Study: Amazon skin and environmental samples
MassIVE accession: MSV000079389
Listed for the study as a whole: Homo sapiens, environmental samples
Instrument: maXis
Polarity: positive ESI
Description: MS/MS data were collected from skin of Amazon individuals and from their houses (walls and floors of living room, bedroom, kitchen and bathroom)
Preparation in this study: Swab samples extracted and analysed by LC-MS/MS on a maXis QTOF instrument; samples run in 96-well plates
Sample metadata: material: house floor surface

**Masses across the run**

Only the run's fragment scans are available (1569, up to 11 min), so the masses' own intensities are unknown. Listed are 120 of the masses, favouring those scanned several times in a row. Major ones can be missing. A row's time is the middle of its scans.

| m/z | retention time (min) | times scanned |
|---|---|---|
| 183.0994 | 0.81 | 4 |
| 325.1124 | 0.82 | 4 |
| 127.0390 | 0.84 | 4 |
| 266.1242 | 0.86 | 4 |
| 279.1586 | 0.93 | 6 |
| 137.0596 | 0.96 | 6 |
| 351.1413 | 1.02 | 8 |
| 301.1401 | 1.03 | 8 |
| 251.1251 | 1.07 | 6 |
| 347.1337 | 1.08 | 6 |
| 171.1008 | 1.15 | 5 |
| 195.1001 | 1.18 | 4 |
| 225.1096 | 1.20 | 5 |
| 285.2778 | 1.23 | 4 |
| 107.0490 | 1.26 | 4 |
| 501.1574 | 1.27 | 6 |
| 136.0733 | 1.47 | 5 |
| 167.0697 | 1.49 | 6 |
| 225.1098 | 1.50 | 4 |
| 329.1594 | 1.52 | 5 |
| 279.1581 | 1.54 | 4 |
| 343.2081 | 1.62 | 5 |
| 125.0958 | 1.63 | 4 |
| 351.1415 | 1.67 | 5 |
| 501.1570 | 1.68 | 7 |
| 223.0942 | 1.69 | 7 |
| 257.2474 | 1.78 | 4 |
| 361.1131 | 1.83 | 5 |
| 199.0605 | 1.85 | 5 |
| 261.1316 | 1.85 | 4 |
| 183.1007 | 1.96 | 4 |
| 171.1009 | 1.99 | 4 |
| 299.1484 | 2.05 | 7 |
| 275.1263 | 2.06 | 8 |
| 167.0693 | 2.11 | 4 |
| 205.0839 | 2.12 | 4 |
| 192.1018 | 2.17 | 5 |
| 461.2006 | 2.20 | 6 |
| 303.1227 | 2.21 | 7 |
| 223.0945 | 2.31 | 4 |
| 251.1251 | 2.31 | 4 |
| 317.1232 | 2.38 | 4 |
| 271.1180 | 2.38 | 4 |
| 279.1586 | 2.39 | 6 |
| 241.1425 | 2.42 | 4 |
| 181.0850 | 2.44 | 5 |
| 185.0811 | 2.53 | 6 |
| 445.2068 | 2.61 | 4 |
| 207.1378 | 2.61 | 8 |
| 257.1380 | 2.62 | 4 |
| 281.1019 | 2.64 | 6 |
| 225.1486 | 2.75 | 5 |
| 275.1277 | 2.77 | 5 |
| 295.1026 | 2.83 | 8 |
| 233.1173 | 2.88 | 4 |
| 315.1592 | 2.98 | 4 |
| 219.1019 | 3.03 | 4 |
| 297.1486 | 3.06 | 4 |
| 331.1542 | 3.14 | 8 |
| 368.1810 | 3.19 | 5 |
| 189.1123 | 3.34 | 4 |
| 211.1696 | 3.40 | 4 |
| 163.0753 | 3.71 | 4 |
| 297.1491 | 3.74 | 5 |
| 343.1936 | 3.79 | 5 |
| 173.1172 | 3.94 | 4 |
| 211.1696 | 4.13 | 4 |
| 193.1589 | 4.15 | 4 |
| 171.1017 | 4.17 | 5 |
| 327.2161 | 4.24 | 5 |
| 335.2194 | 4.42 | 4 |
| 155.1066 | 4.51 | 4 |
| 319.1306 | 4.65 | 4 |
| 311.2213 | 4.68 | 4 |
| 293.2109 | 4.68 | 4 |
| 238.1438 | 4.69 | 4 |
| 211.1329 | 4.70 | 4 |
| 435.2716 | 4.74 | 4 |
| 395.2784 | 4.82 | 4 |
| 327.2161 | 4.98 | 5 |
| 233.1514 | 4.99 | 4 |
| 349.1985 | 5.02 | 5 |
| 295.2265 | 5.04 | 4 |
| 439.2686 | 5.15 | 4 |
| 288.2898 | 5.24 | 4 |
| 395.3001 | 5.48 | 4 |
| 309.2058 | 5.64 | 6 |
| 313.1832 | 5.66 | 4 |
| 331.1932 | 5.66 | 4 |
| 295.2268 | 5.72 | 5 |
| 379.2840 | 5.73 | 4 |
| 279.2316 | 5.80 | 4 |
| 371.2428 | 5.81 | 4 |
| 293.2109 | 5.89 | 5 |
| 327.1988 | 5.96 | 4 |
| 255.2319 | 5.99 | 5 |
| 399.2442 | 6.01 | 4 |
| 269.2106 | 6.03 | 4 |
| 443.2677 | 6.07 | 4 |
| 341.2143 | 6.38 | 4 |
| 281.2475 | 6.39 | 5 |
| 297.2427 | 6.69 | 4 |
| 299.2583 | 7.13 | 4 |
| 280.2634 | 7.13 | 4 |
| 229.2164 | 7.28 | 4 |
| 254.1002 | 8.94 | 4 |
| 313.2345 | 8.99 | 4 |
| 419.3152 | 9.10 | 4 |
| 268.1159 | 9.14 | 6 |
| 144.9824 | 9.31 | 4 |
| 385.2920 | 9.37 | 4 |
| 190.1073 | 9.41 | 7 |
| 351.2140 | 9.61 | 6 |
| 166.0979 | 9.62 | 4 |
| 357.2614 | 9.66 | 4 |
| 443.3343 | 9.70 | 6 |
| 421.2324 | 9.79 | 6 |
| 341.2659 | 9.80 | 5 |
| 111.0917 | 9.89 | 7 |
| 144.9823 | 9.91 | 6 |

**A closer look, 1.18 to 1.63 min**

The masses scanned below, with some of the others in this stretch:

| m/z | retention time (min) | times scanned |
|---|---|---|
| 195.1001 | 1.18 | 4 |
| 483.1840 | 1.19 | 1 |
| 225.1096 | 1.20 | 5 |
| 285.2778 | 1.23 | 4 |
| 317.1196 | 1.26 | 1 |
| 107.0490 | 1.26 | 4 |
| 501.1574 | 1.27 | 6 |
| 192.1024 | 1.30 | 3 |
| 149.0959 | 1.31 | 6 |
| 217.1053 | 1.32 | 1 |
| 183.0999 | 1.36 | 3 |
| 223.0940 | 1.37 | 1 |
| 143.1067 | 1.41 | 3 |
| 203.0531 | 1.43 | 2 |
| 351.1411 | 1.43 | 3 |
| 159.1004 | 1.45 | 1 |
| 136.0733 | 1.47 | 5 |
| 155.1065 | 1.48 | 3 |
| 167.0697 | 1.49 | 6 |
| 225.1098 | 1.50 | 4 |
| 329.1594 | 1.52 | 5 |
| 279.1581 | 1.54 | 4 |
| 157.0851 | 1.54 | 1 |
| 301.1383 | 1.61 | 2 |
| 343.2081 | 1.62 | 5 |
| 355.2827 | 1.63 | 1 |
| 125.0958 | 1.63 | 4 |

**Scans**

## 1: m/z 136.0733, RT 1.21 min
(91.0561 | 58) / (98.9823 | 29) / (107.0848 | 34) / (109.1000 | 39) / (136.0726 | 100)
Ion formula probably C6H11NNaO+. This scan alone may not settle the call. Some main peaks are unassigned, so the spectrum may be mixed.

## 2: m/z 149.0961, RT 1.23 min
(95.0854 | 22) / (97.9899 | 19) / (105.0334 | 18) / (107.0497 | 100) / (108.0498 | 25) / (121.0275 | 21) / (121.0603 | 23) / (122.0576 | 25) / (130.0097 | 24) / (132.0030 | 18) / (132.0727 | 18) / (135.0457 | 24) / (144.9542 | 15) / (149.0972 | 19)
Likely formula C10H12O ([M+H]+, ion C10H13O+).

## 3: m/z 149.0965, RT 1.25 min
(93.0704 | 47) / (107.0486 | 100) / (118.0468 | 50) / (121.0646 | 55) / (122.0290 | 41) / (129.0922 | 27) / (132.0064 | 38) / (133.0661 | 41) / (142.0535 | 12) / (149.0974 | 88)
Likely formula C10H12O ([M+H]+, ion C10H13O+).

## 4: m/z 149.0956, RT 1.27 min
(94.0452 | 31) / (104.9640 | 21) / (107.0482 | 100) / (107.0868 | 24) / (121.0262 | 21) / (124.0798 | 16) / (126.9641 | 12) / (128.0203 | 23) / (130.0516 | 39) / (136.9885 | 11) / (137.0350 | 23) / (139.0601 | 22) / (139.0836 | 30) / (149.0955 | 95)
Ion formula probably C10H13O+.

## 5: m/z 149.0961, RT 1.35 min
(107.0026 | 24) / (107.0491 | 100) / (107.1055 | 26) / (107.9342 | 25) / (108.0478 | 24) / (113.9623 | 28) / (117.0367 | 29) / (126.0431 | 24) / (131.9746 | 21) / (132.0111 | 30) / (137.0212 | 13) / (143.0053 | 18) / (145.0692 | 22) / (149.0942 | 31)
Likely formula C10H12O ([M+H]+, ion C10H13O+). Some main peaks are unassigned, so the spectrum may be mixed.

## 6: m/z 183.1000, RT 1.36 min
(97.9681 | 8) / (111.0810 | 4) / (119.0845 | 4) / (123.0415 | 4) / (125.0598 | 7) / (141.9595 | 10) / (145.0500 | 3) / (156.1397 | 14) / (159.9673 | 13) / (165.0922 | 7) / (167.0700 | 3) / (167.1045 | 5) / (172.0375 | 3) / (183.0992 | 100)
Ion formula probably C6H11N6O+. This scan alone may not settle the call.

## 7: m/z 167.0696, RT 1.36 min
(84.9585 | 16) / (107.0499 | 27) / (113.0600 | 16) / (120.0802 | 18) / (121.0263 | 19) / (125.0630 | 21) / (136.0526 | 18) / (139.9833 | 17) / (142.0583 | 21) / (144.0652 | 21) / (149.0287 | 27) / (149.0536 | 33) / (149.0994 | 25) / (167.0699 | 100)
Neutral losses: C2H6O to 121.0263. Fragments with one fitting formula: 113.0600 C6H9O2+, 107.0499 C7H7O+.

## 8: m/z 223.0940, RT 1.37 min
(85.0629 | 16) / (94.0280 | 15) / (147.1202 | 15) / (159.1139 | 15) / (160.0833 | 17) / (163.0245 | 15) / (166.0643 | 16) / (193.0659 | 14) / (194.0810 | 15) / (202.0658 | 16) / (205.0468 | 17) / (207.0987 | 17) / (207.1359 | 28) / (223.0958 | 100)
Ion formula probably C10H16NaO4+. This scan alone may not settle the call. Some main peaks are unassigned, so the spectrum may be mixed.

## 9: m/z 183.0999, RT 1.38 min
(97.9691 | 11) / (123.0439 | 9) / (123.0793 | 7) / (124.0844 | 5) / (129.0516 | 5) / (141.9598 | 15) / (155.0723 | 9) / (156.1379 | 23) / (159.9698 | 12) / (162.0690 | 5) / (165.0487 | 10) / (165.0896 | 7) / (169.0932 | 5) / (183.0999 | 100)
Ion formula probably C6H11N6O+. This scan alone may not settle the call.

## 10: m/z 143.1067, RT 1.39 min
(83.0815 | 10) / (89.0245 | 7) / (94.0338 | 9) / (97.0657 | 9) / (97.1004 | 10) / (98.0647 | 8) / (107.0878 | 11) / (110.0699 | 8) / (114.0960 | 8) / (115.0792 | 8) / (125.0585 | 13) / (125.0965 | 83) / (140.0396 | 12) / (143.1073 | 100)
Likely formula C8H14O2 ([M+H]+, ion C8H15O2+).
Possible structures for C8H14O2 [M+H]+ (probability): gamma-Octanolactone, CCCCC1CCC(=O)O1 0.14 | CCCC1CCCC(=O)O1 0.08 | none of these 0.78
Peaks: 143.1073 precursor | 125.0965 C8H13O+ | 97.1004 C7H13+ | 97.0657 C6H9O+

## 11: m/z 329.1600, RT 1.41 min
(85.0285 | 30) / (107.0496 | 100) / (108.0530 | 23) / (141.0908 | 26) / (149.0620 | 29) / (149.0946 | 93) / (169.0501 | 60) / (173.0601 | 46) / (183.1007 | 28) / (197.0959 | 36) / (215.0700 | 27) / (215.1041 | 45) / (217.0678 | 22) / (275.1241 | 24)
Likely formula C16H24O7 ([M+H]+, ion C16H25O7+).

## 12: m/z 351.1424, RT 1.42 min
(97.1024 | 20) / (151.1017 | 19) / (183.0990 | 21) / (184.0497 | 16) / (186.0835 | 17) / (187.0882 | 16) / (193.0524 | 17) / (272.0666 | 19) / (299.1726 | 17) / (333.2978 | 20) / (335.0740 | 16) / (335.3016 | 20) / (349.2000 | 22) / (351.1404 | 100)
Ion formula probably C16H24NaO7+. This ion alone may not settle the call. Some main peaks are unassigned, so the spectrum may be mixed.

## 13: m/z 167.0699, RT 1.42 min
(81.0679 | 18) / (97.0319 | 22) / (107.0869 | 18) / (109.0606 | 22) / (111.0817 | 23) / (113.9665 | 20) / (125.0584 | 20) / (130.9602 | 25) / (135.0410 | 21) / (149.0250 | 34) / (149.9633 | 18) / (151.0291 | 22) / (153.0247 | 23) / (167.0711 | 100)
Ion formula probably C9H11O3+. This scan alone may not settle the call. Some main peaks are unassigned, so the spectrum may be mixed.

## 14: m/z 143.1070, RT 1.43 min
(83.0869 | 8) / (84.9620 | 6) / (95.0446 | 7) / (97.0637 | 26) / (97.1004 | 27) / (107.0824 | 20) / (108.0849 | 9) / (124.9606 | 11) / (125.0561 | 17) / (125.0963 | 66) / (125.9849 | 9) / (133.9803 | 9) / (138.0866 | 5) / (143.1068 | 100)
Ion formula C8H15O2+; adduct and structure open. This scan alone may not settle the call.

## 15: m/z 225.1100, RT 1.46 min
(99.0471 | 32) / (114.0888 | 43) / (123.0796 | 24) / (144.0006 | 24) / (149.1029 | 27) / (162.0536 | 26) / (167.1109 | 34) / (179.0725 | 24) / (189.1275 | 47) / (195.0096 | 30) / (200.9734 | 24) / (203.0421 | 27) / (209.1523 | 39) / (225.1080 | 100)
Ion formula probably C10H18NaO4+. The call may need more than this one scan. Some main peaks are unassigned, so the spectrum may be mixed.

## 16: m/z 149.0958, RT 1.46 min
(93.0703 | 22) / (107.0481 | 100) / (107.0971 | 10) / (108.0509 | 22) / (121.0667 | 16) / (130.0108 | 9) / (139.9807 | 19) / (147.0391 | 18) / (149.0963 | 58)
Likely formula C10H12O ([M+H]+, ion C10H13O+). This scan alone may not settle the call.
Possible structures for C10H12O [M+H]+ (probability): Cuminaldehyde, CC(C)c1ccc(C=O)cc1 0.21 | 2-prop-2-enylidenehepta-3,6-dienal, C=CC=C(C=O)C=CCC=C 0.05 | 5-ethylidene-4-prop-2-enylcyclopent-2-en-1-one, C=CCC1C=CC(=O)C1=CC 0.03 | none of these 0.71
Peaks: 149.0963 precursor | 107.0481 C7H7O+ | 93.0703 C7H9+

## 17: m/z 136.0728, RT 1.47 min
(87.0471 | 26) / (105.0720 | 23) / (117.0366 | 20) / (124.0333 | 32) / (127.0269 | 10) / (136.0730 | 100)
Ion formula probably C6H11NNaO+. This ion alone may not settle the call.

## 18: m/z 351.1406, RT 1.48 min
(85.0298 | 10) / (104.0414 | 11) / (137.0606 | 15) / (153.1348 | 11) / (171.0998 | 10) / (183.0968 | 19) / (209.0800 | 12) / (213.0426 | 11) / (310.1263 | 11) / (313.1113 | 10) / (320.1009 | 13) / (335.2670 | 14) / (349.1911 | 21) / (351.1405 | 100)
Ion formula probably C16H24NaO7+. This ion alone may not settle the call.

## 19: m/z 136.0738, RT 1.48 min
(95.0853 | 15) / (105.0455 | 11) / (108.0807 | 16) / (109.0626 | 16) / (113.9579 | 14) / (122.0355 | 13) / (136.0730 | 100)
Ion formula C6H11NNaO+; adduct and structure open. This ion alone may not settle the call.

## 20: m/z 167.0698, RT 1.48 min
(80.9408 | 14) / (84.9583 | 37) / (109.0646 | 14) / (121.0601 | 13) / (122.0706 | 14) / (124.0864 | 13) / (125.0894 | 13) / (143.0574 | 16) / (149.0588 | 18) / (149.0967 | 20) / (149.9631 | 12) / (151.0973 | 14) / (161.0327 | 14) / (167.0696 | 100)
Ion formula probably C9H11O3+. Some main peaks are unassigned, so the spectrum may be mixed.

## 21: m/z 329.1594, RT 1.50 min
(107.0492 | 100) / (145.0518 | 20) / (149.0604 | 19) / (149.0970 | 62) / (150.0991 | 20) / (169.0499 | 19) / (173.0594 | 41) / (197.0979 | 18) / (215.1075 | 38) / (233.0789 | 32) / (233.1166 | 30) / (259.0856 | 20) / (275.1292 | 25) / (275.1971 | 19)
Likely formula C16H24O7 ([M+H]+, ion C16H25O7+).

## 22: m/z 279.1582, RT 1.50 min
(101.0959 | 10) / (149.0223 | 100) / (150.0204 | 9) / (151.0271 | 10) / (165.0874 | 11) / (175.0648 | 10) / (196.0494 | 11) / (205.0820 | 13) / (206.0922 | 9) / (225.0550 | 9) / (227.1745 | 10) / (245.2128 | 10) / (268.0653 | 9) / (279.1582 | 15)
Tentatively Dibutyl phthalate, CCCCOC(=O)c1ccccc1C(=O)OCCCC or a related isomer (C16H22O4, [M+H]+).
Possible structures for C16H22O4 [M+H]+ (probability): Dibutyl phthalate, CCCCOC(=O)c1ccccc1C(=O)OCCCC 0.24 | Butyl isobutyl phthalate, CCCCOC(=O)c1ccccc1C(=O)OCC(C)C 0.03 | none of these 0.73
Peaks: 279.1582 precursor | 149.0223 C8H5O3+ | 101.0959 C6H13O+

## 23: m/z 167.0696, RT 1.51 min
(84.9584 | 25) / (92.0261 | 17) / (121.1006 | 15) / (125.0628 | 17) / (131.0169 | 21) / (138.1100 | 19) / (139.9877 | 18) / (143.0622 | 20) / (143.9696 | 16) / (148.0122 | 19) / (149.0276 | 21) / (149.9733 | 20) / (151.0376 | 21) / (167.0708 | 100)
Ion formula probably C9H11O3+. This scan alone may not settle the call. Some main peaks are unassigned, so the spectrum may be mixed.

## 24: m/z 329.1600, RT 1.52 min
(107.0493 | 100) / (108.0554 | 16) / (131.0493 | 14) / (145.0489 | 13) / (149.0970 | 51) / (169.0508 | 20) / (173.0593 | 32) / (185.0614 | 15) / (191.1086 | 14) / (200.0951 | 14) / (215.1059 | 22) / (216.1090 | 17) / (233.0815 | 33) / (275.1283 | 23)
Tentatively Rhododendrin, CC(CCc1ccc(O)cc1)OC1OC(CO)C(O)C(O)C1O or a related isomer (C16H24O7, [M+H]+).
Possible structures for C16H24O7 [M+H]+ (probability): Rhododendrin, CC(CCc1ccc(O)cc1)OC1OC(CO)C(O)C(O)C1O 0.39 | CC(O)CCc1ccc(OC2OC(CO)C(O)C(O)C2O)cc1 0.38 | CC(CCc1ccc(O)cc1)OC1C(O)C(O)OC(CO)C1O 0.04 | none of these 0.19
Peaks: 275.1283 C16H19O4+ | 233.0815 C13H13O4+ | 215.1059 C14H15O2+ | 173.0593 C11H9O2+ | 149.0970 C10H13O+ | 145.0489 C6H9O4+ | 131.0493 C9H7O+ | 107.0493 C7H7O+

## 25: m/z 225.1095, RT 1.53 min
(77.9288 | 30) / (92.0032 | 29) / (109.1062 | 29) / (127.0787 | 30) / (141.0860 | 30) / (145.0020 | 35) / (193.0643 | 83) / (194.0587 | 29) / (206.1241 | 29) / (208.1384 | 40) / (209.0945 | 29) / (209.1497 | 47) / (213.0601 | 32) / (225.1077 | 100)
No confident match or formula.

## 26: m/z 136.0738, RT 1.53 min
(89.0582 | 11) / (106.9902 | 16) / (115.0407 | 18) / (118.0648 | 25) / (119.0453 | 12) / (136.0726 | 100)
Ion formula C6H11NNaO+; adduct and structure open. This ion alone may not settle the call.

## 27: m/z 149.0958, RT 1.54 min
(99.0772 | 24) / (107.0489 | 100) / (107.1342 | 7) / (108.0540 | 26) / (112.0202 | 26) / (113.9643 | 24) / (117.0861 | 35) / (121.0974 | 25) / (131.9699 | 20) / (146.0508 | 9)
Ion formula C10H13O+; adduct and structure open. Possibly formed in the source.

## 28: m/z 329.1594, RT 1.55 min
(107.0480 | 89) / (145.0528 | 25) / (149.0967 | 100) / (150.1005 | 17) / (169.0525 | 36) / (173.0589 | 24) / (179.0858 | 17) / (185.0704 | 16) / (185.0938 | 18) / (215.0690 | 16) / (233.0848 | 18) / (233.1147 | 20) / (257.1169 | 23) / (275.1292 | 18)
Ion formula C16H25O7+; adduct and structure open. This scan alone may not settle the call.

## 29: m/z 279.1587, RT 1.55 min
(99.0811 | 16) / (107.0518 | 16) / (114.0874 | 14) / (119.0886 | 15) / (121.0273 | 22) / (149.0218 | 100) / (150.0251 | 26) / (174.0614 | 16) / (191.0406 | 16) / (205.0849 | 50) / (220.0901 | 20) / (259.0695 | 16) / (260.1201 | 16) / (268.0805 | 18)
Likely formula C16H22O4 ([M+H]+, ion C16H23O4+). Some main peaks are unassigned, so the spectrum may be mixed.

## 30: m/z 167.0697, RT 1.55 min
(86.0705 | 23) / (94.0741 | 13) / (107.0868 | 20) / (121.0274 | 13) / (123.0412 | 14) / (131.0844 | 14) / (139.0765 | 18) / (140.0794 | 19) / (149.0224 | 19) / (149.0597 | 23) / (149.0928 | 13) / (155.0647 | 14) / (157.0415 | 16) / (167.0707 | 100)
Ion formula probably C9H11O3+.

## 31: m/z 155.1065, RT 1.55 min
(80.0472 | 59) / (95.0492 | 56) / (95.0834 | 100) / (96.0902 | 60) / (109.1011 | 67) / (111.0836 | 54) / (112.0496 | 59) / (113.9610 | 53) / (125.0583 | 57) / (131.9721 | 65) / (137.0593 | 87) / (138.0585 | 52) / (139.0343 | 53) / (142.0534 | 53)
Ion formula C9H15O2+; adduct and structure open. Some main peaks are unassigned, so the spectrum may be mixed.

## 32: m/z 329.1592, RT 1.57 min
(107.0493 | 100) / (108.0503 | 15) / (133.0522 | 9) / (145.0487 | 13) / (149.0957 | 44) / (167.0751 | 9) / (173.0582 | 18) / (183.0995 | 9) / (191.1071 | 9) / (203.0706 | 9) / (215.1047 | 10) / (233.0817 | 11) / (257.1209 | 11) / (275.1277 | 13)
Likely formula C16H24O7 ([M+H]+, ion C16H25O7+).
Possible structures for C16H24O7 [M+H]+ (probability): Rhododendrin, CC(CCc1ccc(O)cc1)OC1OC(CO)C(O)C(O)C1O 0.31 | CC(O)CCc1ccc(OC2OC(CO)C(O)C(O)C2O)cc1 0.25 | none of these 0.44
Peaks: 275.1277 C16H19O4+ | 233.0817 C13H13O4+ | 191.1071 C12H15O2+ | 149.0957 C10H13O+ | 145.0487 C6H9O4+ | 107.0493 C7H7O+

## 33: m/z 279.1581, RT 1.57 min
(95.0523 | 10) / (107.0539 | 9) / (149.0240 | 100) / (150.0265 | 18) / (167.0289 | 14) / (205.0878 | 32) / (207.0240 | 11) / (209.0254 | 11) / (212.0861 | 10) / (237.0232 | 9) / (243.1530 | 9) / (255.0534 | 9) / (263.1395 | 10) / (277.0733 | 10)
Tentatively Dibutyl phthalate, CCCCOC(=O)c1ccccc1C(=O)OCCCC or a related isomer (C16H22O4, [M+H]+). Class: Benzene and substituted derivatives.
Possible structures for C16H22O4 [M+H]+ (probability): Dibutyl phthalate, CCCCOC(=O)c1ccccc1C(=O)OCCCC 0.24 | none of these 0.76
Peaks: 149.0240 C8H5O3+

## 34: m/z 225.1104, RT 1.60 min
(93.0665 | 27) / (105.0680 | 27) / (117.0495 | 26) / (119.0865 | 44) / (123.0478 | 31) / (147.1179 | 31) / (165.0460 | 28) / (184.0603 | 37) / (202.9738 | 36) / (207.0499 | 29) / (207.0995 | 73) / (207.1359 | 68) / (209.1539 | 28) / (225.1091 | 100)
Ion formula probably C10H18NaO4+. Some main peaks are unassigned, so the spectrum may be mixed.

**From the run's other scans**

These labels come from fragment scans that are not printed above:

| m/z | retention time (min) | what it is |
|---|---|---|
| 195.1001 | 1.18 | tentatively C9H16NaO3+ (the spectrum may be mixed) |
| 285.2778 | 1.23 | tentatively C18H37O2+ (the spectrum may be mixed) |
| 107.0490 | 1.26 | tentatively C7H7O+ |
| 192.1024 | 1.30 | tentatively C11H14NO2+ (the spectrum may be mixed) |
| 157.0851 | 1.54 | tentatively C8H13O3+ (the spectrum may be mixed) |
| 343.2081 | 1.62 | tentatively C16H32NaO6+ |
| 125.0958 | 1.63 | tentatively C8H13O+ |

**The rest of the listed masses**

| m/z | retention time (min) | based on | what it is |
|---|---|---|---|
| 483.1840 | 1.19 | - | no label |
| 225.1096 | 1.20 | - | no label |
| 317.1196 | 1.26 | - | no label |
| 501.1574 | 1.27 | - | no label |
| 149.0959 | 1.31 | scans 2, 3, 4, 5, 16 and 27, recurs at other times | probably C10H12O [M+H]+ (perhaps background, or a peak's tail) |
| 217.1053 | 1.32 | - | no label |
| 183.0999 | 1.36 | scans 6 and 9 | tentatively C6H11N6O+ |
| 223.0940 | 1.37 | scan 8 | tentatively C10H16NaO4+ (the spectrum may be mixed) |
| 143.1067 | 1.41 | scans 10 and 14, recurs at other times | probably C8H14O2 [M+H]+ (perhaps background, or a peak's tail) |
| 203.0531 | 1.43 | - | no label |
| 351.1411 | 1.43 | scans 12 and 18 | tentatively C16H24NaO7+ (the spectrum may be mixed) |
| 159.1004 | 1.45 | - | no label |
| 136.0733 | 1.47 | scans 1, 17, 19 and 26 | tentatively C6H11NNaO+ (the spectrum may be mixed) |
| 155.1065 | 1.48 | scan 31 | probably C9H15O2+ (the spectrum may be mixed) |
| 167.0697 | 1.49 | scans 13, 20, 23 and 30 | tentatively C9H11O3+ (the spectrum may be mixed) |
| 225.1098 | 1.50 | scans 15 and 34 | tentatively C10H18NaO4+ (the spectrum may be mixed) |
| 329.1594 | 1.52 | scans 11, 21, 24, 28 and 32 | tentatively Rhododendrin or an isomer, C16H24O7 [M+H]+ |
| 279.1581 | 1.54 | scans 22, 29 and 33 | tentatively Dibutyl phthalate or an isomer, C16H22O4 [M+H]+, usually a lab contaminant |
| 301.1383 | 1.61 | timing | probably [M+Na]+ of the molecule that gives 279.1581 (tentatively Dibutyl phthalate or an isomer), usually a lab contaminant |
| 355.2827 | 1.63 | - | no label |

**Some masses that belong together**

- At 1.54 min, 2 masses probably come from one molecule, tentatively Dibutyl phthalate or an isomer (C16H22O4), usually a lab contaminant: 279.1581 [M+H]+ and 301.1383 [M+Na]+.